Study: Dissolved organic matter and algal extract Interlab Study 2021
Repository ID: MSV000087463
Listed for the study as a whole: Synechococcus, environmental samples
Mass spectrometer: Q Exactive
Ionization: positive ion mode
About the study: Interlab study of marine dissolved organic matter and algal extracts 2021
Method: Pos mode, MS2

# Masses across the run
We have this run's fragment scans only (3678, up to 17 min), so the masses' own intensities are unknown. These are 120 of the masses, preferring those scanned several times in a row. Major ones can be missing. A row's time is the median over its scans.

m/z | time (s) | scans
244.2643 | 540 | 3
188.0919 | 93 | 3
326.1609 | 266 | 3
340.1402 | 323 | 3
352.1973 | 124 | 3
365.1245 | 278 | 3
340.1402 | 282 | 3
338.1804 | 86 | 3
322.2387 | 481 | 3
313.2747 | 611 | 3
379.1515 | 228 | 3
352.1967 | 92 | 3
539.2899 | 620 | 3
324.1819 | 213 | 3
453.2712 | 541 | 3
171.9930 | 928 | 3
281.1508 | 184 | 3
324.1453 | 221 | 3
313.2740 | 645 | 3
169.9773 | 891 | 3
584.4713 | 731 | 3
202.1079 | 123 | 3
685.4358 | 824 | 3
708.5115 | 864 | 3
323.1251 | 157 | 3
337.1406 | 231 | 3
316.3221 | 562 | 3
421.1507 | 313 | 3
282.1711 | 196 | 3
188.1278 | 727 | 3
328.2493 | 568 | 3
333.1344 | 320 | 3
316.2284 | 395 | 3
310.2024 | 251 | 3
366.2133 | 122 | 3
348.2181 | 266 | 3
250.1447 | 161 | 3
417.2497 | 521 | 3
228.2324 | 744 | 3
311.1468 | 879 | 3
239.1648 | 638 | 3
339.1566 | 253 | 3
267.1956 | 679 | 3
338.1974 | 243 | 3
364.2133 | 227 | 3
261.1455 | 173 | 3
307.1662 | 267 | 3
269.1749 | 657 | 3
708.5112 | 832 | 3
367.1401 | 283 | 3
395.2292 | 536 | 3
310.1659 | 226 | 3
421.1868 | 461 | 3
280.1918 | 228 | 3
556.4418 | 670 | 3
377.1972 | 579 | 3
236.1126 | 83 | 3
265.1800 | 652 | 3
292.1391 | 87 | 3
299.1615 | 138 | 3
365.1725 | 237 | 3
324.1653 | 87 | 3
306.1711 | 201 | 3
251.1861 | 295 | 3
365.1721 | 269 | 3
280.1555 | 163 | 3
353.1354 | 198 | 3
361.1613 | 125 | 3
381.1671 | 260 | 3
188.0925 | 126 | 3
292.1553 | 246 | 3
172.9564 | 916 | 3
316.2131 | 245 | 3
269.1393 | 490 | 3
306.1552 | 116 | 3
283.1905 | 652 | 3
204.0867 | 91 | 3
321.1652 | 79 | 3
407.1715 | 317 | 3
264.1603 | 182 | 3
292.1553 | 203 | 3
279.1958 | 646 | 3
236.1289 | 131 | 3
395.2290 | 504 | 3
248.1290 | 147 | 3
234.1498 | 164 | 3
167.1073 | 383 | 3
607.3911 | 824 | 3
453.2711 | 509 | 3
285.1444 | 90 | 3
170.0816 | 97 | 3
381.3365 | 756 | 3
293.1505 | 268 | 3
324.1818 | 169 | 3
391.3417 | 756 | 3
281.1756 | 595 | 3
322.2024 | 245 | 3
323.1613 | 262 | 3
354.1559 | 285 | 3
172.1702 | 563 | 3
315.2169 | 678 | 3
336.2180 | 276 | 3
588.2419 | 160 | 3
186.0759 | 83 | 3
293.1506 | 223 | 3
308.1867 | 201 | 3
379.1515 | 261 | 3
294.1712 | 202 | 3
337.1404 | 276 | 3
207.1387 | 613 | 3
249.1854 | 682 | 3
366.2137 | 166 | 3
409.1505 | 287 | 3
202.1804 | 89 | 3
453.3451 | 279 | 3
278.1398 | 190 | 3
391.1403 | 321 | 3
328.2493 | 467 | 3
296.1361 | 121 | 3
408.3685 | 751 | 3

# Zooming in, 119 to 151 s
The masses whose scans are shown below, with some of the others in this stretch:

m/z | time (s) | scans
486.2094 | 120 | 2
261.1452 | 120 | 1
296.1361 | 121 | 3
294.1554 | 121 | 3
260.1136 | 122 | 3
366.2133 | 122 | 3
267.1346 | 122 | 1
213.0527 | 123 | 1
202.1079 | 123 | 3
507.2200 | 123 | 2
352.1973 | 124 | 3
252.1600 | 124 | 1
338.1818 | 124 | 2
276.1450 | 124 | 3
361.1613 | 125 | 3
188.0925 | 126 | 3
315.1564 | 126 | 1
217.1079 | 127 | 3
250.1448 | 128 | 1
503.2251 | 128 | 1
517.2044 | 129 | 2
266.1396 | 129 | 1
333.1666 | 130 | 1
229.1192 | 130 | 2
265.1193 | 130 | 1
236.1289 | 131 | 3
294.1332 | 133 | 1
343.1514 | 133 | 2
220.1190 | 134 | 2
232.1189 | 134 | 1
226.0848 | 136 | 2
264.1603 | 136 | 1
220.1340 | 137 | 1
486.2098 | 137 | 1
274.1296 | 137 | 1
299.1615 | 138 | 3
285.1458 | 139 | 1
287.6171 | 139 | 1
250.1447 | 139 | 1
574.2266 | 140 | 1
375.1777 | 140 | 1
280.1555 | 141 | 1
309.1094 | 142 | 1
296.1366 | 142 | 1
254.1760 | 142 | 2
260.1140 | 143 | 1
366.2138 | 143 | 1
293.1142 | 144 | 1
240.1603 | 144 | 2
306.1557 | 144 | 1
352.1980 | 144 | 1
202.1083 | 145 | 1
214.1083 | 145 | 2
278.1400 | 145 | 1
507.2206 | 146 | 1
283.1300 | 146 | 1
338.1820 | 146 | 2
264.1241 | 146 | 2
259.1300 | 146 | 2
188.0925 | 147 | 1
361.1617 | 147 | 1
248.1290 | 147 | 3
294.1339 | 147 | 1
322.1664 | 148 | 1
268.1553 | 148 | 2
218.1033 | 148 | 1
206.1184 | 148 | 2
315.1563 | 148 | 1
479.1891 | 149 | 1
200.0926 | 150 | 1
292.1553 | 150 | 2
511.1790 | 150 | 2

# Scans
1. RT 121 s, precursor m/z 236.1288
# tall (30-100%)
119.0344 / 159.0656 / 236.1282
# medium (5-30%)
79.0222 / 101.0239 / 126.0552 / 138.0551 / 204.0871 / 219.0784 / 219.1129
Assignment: Ion formula probably C13H18NO3+.

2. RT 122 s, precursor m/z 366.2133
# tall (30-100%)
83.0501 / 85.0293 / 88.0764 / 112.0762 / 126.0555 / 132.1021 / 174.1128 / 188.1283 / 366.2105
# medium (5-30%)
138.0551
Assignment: Tentative formulas, best first: C16H32NO8+, score 0.73. Assuming C16H32NO8+: peaks explained: 188.1283 C9H18NO3+, 174.1128 C8H16NO3+, 85.0293 C4H5O2+, 83.0501 C5H7O+.

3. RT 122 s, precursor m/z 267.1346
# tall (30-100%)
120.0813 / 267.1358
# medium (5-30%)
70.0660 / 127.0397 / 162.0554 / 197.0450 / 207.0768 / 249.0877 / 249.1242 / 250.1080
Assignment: C13H19N2O4+; most likely C13H18N2O4 as [M+H]+. No structure assigned. (p = 0.99). Class: Carboxylic acids and derivatives.
Structure candidates for C13H18N2O4 [M+H]+, most likely first:
H-Thr-Phe-OH, CC(O)C(N)C(=O)NC(Cc1ccccc1)C(=O)O, p=0.20
not listed, p=0.80
Peaks:
70.0660: C4H8N+
120.0813: C8H10N+
127.0397: C6H7O3+
162.0554: C9H8NO2+
207.0768: C10H11N2O3+
249.1242: C13H17N2O3+
250.1080: C13H16NO4+
267.1358: C13H19N2O4+ (precursor)

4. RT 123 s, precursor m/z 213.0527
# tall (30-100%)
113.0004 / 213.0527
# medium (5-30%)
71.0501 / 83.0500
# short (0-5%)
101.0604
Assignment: Ion formula probably C6H14O6P+. (p = 0.75).
Peaks:
71.0501: C4H7O+
83.0500: C5H7O+
101.0604: C5H9O2+
113.0004: CH6O4P+
213.0527: C6H14O6P+ (precursor)

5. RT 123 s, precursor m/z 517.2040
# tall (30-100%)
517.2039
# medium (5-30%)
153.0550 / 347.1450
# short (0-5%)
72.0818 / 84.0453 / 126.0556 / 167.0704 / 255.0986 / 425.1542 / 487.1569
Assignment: C22H33N2O12+; most likely C22H32N2O12 as [M+H]+. No structure assigned. (p = 0.74).
Structure candidates for C22H32N2O12 [M+H]+, most likely first:
COC1=C(NC(CCC(NC2=C(OC)C(=O)CC(O)(CO)C2)C(=O)O)C(=O)O)CC(O)(CO)CC1=O (in silico), p=0.12
not listed, p=0.88
Peaks:
72.0818: C4H10N+
84.0453: C4H6NO+
126.0556: C6H8NO2+
153.0550: C8H9O3+
167.0704: C9H11O3+
255.0986: C11H15N2O5+
347.1450: C14H23N2O8+
425.1542: C16H27NO12+•
487.1569: C20H27N2O12+
517.2039: C22H33N2O12+ (precursor)

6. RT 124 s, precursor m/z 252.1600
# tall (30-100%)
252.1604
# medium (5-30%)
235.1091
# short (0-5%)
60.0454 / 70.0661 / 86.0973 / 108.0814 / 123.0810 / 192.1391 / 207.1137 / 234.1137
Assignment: Ion formula probably C14H22NO3+. (p = 0.57).
Peaks:
60.0454: C2H6NO+
70.0661: C4H8N+
86.0973: C5H12N+
108.0814: C7H10N+
192.1391: C12H18NO+
252.1604: C14H22NO3+ (precursor)

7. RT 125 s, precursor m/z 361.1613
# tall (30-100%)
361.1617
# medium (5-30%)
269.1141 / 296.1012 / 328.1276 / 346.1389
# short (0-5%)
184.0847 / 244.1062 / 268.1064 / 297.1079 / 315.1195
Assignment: C15H25N2O8+; most likely C15H24N2O8 as [M+H]+. No structure assigned. (p = 0.96). Class: Carboxylic acids and derivatives.
Peaks:
184.0847: C8H12N2O3+•
244.1062: C10H16N2O5+•
268.1064: C12H16N2O5+•
269.1141: C12H17N2O5+
296.1012: C13H16N2O6+•
297.1079: C13H17N2O6+
315.1195: C13H19N2O7+
328.1276: C14H20N2O7+•
346.1389: C14H22N2O8+•
361.1617: C15H25N2O8+ (precursor)

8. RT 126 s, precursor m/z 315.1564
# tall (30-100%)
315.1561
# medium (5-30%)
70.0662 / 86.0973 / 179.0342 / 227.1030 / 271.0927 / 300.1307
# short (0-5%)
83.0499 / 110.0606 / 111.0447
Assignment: Ion formula C14H23N2O6+; adduct and structure open. (p = 0.99).
Peaks:
70.0662: C4H8N+
83.0499: C5H7O+
86.0973: C5H12N+
110.0606: C6H8NO+
111.0447: C6H7O2+
227.1030: C10H15N2O4+
271.0927: C11H15N2O6+
315.1561: C14H23N2O6+ (precursor)

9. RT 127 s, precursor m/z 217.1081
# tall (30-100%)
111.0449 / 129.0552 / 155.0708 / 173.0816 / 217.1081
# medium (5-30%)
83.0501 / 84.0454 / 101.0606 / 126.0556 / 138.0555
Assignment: Tentatively Lactone G (AA-DEG), O=C1CCCCC(=O)OCCOCCO1 or a related isomer (C10H16O5, [M+H]+). (p = 0.60).
Structure candidates for C10H16O5 [M+H]+, most likely first:
Lactone G (AA-DEG), O=C1CCCCC(=O)OCCOCCO1, p=0.35
not listed, p=0.65
Peaks:
83.0501: C5H7O+
101.0606: C5H9O2+
111.0449: C6H7O2+
129.0552: C6H9O3+
155.0708: C8H11O3+
173.0816: C8H13O4+
217.1081: C10H17O5+ (precursor)

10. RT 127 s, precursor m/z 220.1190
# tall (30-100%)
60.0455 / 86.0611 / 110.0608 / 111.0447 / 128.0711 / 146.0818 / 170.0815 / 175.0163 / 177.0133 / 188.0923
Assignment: C9H18NO5+; most likely C9H17NO5 as [M+H]+. No structure assigned. (p = 0.98). Class: Organooxygen compounds.
Peaks:
60.0455: C2H6NO+
86.0611: C4H8NO+
110.0608: C6H8NO+
111.0447: C6H7O2+
128.0711: C6H10NO2+
146.0818: C6H12NO3+
170.0815: C8H12NO3+
188.0923: C8H14NO4+

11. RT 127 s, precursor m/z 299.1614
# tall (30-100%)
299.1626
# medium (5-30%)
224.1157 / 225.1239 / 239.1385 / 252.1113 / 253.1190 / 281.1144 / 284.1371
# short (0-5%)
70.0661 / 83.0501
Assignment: Ion formula probably C14H23N2O5+. (p = 0.80).
Peaks:
70.0661: C4H8N+
83.0501: C5H7O+
224.1157: C11H16N2O3+•
225.1239: C11H17N2O3+
239.1385: C12H19N2O3+
252.1113: C12H16N2O4+•
253.1190: C12H17N2O4+
284.1371: C13H20N2O5+•
299.1626: C14H23N2O5+ (precursor)

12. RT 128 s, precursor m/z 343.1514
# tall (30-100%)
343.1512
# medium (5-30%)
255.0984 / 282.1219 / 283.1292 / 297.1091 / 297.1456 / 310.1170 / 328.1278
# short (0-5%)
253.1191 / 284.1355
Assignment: C15H23N2O7+; most likely C15H22N2O7 as [M+H]+. No structure assigned. (p = 0.99). Class: Carboxylic acids and derivatives.
Peaks:
253.1191: C12H17N2O4+
255.0984: C11H15N2O5+
282.1219: C13H18N2O5+•
283.1292: C13H19N2O5+
297.1091: C13H17N2O6+
297.1456: C14H21N2O5+
310.1170: C14H18N2O6+•
328.1278: C14H20N2O7+•
343.1512: C15H23N2O7+ (precursor)

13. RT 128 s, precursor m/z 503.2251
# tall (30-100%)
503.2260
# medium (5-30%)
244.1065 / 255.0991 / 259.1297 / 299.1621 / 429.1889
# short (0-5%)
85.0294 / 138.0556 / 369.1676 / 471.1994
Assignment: Tentative formulas, best first: C22H35N2O11+, score 0.46. Neutral losses: CH4O to 471.1994. Fragments with one fitting formula: 85.0294 C4H5O2+.

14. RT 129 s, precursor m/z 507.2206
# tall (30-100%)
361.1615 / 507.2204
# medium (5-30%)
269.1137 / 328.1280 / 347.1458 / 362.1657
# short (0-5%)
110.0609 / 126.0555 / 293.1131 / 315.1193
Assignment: Ion formula probably C21H35N2O12+. (p = 0.88).
Peaks:
110.0609: C6H8NO+
126.0555: C6H8NO2+
269.1137: C12H17N2O5+
315.1193: C13H19N2O7+
347.1458: C14H23N2O8+
361.1615: C15H25N2O8+
507.2204: C21H35N2O12+ (precursor)

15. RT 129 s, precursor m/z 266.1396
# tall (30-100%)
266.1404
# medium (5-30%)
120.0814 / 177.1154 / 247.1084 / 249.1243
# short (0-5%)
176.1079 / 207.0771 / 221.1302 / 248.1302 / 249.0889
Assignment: Ion formula probably C14H20NO4+. (p = 0.87).
Peaks:
120.0814: C8H10N+
176.1079: C11H14NO+
177.1154: C11H15NO+•
248.1302: C14H18NO3+
266.1404: C14H20NO4+ (precursor)

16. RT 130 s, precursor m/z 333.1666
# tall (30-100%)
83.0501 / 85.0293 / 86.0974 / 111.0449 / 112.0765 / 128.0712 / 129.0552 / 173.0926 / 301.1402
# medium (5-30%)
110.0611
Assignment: C14H25N2O7+; most likely C14H24N2O7 as [M+H]+. No structure assigned. (p = 0.72).
Peaks:
83.0501: C5H7O+
85.0293: C4H5O2+
86.0974: C5H12N+
110.0611: C6H8NO+
111.0449: C6H7O2+
112.0765: C6H10NO+
128.0712: C6H10NO2+
129.0552: C6H9O3+
173.0926: C7H13N2O3+
301.1402: C13H21N2O6+

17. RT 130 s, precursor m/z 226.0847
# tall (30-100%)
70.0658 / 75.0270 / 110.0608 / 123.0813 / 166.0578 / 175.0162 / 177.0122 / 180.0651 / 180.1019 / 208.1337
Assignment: Fragments with one fitting formula: 70.0658 C4H8N+.

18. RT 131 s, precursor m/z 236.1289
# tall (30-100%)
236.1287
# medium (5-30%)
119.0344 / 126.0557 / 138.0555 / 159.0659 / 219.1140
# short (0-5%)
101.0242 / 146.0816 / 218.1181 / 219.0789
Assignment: Ion formula probably C13H18NO3+. (p = 0.88).
Peaks:
101.0242: C4H5O3+
126.0557: C6H8NO2+
138.0555: C7H8NO2+
146.0816: C6H12NO3+
218.1181: C13H16NO2+
236.1287: C13H18NO3+ (precursor)

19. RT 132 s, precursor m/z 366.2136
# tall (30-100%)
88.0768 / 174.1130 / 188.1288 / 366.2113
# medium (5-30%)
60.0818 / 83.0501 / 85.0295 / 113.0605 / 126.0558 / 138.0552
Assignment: C16H32NO8+; most likely C16H31NO8 as [M+H]+. No structure assigned. (p = 0.86).
Peaks:
60.0818: C3H10N+
83.0501: C5H7O+
85.0295: C4H5O2+
88.0768: C4H10NO+
113.0605: C6H9O2+
126.0558: C6H8NO2+
138.0552: C7H8NO2+
174.1130: C8H16NO3+
188.1288: C9H18NO3+
366.2113: C16H32NO8+ (precursor)

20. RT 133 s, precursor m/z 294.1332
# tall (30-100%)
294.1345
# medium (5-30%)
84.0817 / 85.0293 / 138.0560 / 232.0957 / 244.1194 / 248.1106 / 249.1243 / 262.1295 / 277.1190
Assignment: Ion formula probably C15H20NO5+. This spectrum alone may not be enough to confirm it. (p = 0.56).
Peaks:
84.0817: C5H10N+
85.0293: C4H5O2+
138.0560: C7H8NO2+
244.1194: C11H18NO5+
294.1345: C15H20NO5+ (precursor)

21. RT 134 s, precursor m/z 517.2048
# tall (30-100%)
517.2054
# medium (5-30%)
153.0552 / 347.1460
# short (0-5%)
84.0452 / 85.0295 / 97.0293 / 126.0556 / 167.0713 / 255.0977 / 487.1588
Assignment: Ion formula probably C22H33N2O12+. A better scan would help confirm this. (p = 0.72).
Peaks:
84.0452: C4H6NO+
85.0295: C4H5O2+
97.0293: C5H5O2+
126.0556: C6H8NO2+
153.0552: C8H9O3+
167.0713: C9H11O3+
255.0977: C11H15N2O5+
347.1460: C14H23N2O8+
487.1588: C20H27N2O12+
517.2054: C22H33N2O12+ (precursor)

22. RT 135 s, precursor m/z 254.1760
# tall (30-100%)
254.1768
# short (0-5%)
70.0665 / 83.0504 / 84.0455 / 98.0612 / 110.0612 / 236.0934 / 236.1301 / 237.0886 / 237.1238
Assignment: C14H24NO3+; most likely C14H23NO3 as [M+H]+. No structure assigned. (p = 0.73).
Peaks:
70.0665: C4H8N+
83.0504: C5H7O+
84.0455: C4H6NO+
98.0612: C5H8NO+
110.0612: C6H8NO+
254.1768: C14H24NO3+ (precursor)

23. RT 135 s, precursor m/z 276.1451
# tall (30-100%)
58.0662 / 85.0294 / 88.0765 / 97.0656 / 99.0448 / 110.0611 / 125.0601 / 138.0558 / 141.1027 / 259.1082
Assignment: Ion formula C12H22NO6+; adduct and structure open. (p = 0.97).
Peaks:
58.0662: C3H8N+
85.0294: C4H5O2+
88.0765: C4H10NO+
97.0656: C6H9O+
99.0448: C5H7O2+
110.0611: C6H8NO+
125.0601: C7H9O2+
138.0558: C7H8NO2+

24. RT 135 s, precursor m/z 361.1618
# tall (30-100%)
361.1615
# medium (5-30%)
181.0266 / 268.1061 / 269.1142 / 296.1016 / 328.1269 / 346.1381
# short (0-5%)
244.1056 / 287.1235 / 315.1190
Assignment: C15H25N2O8+; most likely C15H24N2O8 as [M+H]+. No structure assigned. (p = 0.83).
Peaks:
244.1056: C10H16N2O5+•
268.1061: C12H16N2O5+•
269.1142: C12H17N2O5+
287.1235: C12H19N2O6+
296.1016: C13H16N2O6+•
315.1190: C13H19N2O7+
328.1269: C14H20N2O7+•
346.1381: C14H22N2O8+•
361.1615: C15H25N2O8+ (precursor)

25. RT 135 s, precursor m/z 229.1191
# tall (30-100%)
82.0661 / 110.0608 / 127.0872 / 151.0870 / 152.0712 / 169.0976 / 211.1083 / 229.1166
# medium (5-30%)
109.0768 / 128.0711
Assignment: Ion formula C10H17N2O4+; adduct and structure open. (p = 1.00).
Structure candidates for C10H18N2O5 [M+H-H2O]+, most likely first:
CC(=O)NC1C(O)OC(C)C(O)C1NC(C)=O, p=0.05
2,4-diacetamido-2,4,6-trideoxy-altrose, CC(=O)NC1C(C)OC(O)C(NC(C)=O)C1O, p=0.05
not listed, p=0.90
Peaks:
82.0661: C5H8N+
109.0768: C6H9N2+
110.0608: C6H8NO+
127.0872: C6H11N2O+
128.0711: C6H10NO2+
151.0870: C8H11N2O+
152.0712: C8H10NO2+
169.0976: C8H13N2O2+
211.1083: C10H15N2O3+
229.1166: C10H17N2O4+ (precursor)

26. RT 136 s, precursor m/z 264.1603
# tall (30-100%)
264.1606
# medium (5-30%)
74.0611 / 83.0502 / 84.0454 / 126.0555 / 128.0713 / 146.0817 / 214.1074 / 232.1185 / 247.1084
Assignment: Ion formula C15H22NO3+; adduct and structure open. (p = 0.98).
Peaks:
74.0611: C3H8NO+
83.0502: C5H7O+
84.0454: C4H6NO+
126.0555: C6H8NO2+
128.0713: C6H10NO2+
146.0817: C6H12NO3+
264.1606: C15H22NO3+ (precursor)

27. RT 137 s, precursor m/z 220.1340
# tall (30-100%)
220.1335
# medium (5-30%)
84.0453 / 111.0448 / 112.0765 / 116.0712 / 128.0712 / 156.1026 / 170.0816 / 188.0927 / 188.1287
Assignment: C13H18NO2+; most likely C13H17NO2 as [M+H]+. No structure assigned. (p = 0.93).
Peaks:
84.0453: C4H6NO+
111.0448: C6H7O2+
112.0765: C6H10NO+
116.0712: C5H10NO2+
128.0712: C6H10NO2+
156.1026: C8H14NO2+
220.1335: C13H18NO2+ (precursor)

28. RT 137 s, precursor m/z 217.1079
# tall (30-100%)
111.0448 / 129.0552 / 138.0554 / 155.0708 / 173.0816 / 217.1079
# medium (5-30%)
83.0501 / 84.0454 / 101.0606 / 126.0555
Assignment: Tentatively Lactone G (AA-DEG), O=C1CCCCC(=O)OCCOCCO1 or a related isomer (C10H16O5, [M+H]+). (p = 0.60).
Structure candidates for C10H16O5 [M+H]+, most likely first:
Lactone G (AA-DEG), O=C1CCCCC(=O)OCCOCCO1, p=0.35
not listed, p=0.65
Peaks:
83.0501: C5H7O+
101.0606: C5H9O2+
111.0448: C6H7O2+
129.0552: C6H9O3+
155.0708: C8H11O3+
173.0816: C8H13O4+
217.1079: C10H17O5+ (precursor)

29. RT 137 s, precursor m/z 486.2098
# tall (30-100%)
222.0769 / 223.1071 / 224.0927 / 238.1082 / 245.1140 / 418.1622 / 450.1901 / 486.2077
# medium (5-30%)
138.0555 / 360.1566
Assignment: Tentative formulas, best first: C21H32N3O10+, score 0.14. Neutral losses: 2 H2O to 450.1901.

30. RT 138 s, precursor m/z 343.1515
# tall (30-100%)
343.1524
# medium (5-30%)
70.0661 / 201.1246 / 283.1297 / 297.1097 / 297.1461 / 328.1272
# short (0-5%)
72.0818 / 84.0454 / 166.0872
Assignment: C15H23N2O7+; most likely C15H22N2O7 as [M+H]+. No structure assigned. (p = 0.79).
Peaks:
70.0661: C4H8N+
72.0818: C4H10N+
84.0454: C4H6NO+
166.0872: C9H12NO2+
201.1246: C9H17N2O3+
283.1297: C13H19N2O5+
297.1097: C13H17N2O6+
297.1461: C14H21N2O5+
328.1272: C14H20N2O7+•
343.1524: C15H23N2O7+ (precursor)

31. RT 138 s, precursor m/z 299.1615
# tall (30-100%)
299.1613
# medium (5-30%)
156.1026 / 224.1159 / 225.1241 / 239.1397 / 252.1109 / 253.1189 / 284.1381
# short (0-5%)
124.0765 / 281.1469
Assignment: Ion formula probably C14H23N2O5+. (p = 0.80).
Peaks:
124.0765: C7H10NO+
156.1026: C8H14NO2+
224.1159: C11H16N2O3+•
225.1241: C11H17N2O3+
239.1397: C12H19N2O3+
252.1109: C12H16N2O4+•
253.1189: C12H17N2O4+
284.1381: C13H20N2O5+•
299.1613: C14H23N2O5+ (precursor)

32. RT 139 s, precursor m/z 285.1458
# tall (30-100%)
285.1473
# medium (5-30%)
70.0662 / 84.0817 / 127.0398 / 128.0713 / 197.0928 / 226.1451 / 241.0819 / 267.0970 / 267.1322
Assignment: Ion formula C13H21N2O5+; adduct and structure open. A better scan would help confirm this. (p = 0.93).
Peaks:
70.0662: C4H8N+
84.0817: C5H10N+
127.0398: C6H7O3+
128.0713: C6H10NO2+
197.0928: C9H13N2O3+
226.1451: C12H20NO3+
241.0819: C10H13N2O5+
285.1473: C13H21N2O5+ (precursor)

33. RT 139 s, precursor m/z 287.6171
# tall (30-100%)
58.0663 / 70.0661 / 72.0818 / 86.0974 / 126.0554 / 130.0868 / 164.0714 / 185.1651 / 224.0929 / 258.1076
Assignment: Fragments with one fitting formula: 86.0974 C5H12N+, 72.0818 C4H10N+, 70.0661 C4H8N+, 58.0663 C3H8N+.

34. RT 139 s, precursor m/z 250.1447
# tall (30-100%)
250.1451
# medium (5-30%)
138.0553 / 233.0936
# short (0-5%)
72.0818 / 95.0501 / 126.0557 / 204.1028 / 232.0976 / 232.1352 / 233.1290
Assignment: Ion formula probably C14H20NO3+. (p = 0.72).
Peaks:
72.0818: C4H10N+
95.0501: C6H7O+
126.0557: C6H8NO2+
138.0553: C7H8NO2+
204.1028: C12H14NO2+
232.1352: C14H18NO2+
250.1451: C14H20NO3+ (precursor)

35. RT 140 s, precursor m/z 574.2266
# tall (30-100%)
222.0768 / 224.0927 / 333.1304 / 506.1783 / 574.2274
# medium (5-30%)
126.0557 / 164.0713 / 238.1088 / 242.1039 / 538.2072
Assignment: Tentative formulas, best first: C36H32NO6+, score 0.53. Assuming C36H32NO6+: assigned product ions: 538.2072 C36H28NO4+, 506.1783 C35H24NO3+, 333.1304 C25H17O+, 242.1039 C11H16NO5+, 238.1088 C12H16NO4+, 224.0927 C11H14NO4+, 222.0768 C11H12NO4+, 164.0713 C9H10NO2+, 126.0557 C6H8NO2+. Neutral losses: 2 H2O to 538.2072.

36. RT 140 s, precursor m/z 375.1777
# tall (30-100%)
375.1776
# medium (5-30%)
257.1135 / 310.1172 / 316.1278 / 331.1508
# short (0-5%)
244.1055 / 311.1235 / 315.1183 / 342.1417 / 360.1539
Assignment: C16H27N2O8+; most likely C16H26N2O8 as [M+H]+. No structure assigned. (p = 0.89).
Peaks:
244.1055: C10H16N2O5+•
257.1135: C11H17N2O5+
310.1172: C14H18N2O6+•
311.1235: C14H19N2O6+
315.1183: C13H19N2O7+
316.1278: C13H20N2O7+•
331.1508: C14H23N2O7+
342.1417: C15H22N2O7+•
360.1539: C15H24N2O8+•
375.1776: C16H27N2O8+ (precursor)

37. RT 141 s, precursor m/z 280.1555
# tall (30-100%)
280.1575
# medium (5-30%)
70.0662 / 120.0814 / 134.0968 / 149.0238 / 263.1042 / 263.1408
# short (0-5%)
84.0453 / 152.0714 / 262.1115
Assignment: Ion formula probably C15H22NO4+. (p = 0.86).
Peaks:
70.0662: C4H8N+
84.0453: C4H6NO+
120.0814: C8H10N+
134.0968: C9H12N+
149.0238: C8H5O3+
152.0714: C8H10NO2+
280.1575: C15H22NO4+ (precursor)

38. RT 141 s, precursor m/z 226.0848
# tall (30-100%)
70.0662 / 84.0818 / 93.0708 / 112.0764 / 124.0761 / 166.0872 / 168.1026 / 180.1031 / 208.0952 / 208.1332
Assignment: Fragments with one fitting formula: 93.0708 C7H9+, 84.0818 C5H10N+, 70.0662 C4H8N+.

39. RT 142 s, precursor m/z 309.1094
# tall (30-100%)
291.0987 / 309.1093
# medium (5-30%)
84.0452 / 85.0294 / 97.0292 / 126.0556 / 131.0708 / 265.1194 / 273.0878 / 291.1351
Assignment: C14H17N2O6+; most likely C14H16N2O6 as [M+H]+. No structure assigned. (p = 0.86).
Structure candidates for C14H16N2O6 [M+H]+, most likely first:
Indicaxanthin, O=C([O-])C1=CC(=CC=[N+]2CCCC2C(=O)O)CC(C(=O)O)N1, p=0.39
not listed, p=0.61
Peaks:
84.0452: C4H6NO+
85.0294: C4H5O2+
97.0292: C5H5O2+
126.0556: C6H8NO2+
131.0708: C6H11O3+
265.1194: C13H17N2O4+
273.0878: C14H13N2O4+
291.0987: C14H15N2O5+
309.1093: C14H17N2O6+ (precursor)

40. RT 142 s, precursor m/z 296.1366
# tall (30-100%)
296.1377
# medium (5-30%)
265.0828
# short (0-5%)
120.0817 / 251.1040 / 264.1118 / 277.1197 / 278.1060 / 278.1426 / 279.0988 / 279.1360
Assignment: Neutral losses: CH4O to 264.1118. Fragments with one fitting formula: 120.0817 C8H10N+.

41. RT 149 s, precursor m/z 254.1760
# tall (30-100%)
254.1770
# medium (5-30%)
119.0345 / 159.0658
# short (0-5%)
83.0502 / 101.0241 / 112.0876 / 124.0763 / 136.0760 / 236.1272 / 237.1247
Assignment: Ion formula probably C14H24NO3+.

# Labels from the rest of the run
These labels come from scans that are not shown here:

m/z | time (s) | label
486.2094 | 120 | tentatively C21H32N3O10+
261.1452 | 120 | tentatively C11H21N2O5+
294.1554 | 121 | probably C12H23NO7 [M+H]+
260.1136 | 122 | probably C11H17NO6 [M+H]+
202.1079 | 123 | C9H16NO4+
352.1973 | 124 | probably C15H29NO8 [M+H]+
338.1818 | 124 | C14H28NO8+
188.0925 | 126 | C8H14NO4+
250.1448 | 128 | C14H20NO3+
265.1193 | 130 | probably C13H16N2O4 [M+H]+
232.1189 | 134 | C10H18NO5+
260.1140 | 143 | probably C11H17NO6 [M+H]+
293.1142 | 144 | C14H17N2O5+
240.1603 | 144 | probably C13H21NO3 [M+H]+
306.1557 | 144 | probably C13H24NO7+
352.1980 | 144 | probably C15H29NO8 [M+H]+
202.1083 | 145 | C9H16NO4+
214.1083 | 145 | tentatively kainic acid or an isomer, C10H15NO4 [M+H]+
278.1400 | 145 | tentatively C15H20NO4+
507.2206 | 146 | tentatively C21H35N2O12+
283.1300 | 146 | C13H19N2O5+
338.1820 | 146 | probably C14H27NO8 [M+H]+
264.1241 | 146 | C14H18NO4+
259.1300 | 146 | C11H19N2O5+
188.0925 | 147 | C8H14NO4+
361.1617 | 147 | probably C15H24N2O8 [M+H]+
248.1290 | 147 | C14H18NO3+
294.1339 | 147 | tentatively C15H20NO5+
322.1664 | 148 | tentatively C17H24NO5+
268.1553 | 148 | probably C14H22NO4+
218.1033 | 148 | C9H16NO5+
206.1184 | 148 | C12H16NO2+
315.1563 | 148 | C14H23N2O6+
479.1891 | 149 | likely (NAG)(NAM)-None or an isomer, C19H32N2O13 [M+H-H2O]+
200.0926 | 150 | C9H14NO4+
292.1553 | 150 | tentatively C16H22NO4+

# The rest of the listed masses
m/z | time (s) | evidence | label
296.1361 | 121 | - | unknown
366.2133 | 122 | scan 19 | probably C16H31NO8 [M+H]+
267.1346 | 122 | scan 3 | probably C13H18N2O4 [M+H]+
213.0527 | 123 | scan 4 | tentatively C6H14O6P+
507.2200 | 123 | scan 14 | tentatively C21H35N2O12+
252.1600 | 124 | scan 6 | tentatively C14H22NO3+
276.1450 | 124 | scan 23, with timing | probably [M+H-H2O]+ of the molecule that gives 294.1554 (C12H23NO7)
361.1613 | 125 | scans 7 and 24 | probably C15H24N2O8 [M+H]+
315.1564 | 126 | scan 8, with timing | probably [M+H-H2O]+ of the molecule that gives 333.1666 (C14H24N2O7)
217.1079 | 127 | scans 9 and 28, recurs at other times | tentatively Lactone G (AA-DEG) or an isomer, C10H16O5 [M+H]+, usually a lab contaminant (perhaps background, or a peak's tail)
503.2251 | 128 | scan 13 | unknown
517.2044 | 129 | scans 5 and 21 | probably C22H32N2O12 [M+H]+
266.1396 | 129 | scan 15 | tentatively C14H20NO4+
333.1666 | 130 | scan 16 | probably C14H24N2O7 [M+H]+
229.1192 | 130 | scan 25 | C10H17N2O4+
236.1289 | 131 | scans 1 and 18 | tentatively C13H18NO3+
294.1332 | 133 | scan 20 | tentatively C15H20NO5+
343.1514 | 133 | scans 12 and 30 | probably C15H22N2O7 [M+H]+
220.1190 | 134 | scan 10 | probably C9H17NO5 [M+H]+
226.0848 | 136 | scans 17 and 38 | unknown
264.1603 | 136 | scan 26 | C15H22NO3+
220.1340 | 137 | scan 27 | probably C13H17NO2 [M+H]+
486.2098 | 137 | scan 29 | unknown
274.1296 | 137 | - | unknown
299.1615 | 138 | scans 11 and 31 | tentatively C14H23N2O5+
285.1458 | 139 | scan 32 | probably C13H21N2O5+
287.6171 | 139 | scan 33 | unknown
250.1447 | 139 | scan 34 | tentatively C14H20NO3+
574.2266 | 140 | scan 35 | unknown
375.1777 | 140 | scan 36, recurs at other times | probably C16H26N2O8 [M+H]+ (perhaps background, or a peak's tail)
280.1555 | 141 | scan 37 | tentatively C15H22NO4+
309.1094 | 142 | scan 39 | probably C14H16N2O6 [M+H]+
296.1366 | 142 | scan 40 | unknown
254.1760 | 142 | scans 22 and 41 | probably C14H23NO3 [M+H]+
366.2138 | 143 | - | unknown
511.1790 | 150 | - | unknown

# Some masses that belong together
- At 121 s, 2 masses probably come from one molecule, C12H23NO7: 294.1554 [M+H]+ and 276.1450 [M+H-H2O]+.
- At 130 s, 2 masses probably come from one molecule, C14H24N2O7: 333.1666 [M+H]+ and 315.1564 [M+H-H2O]+.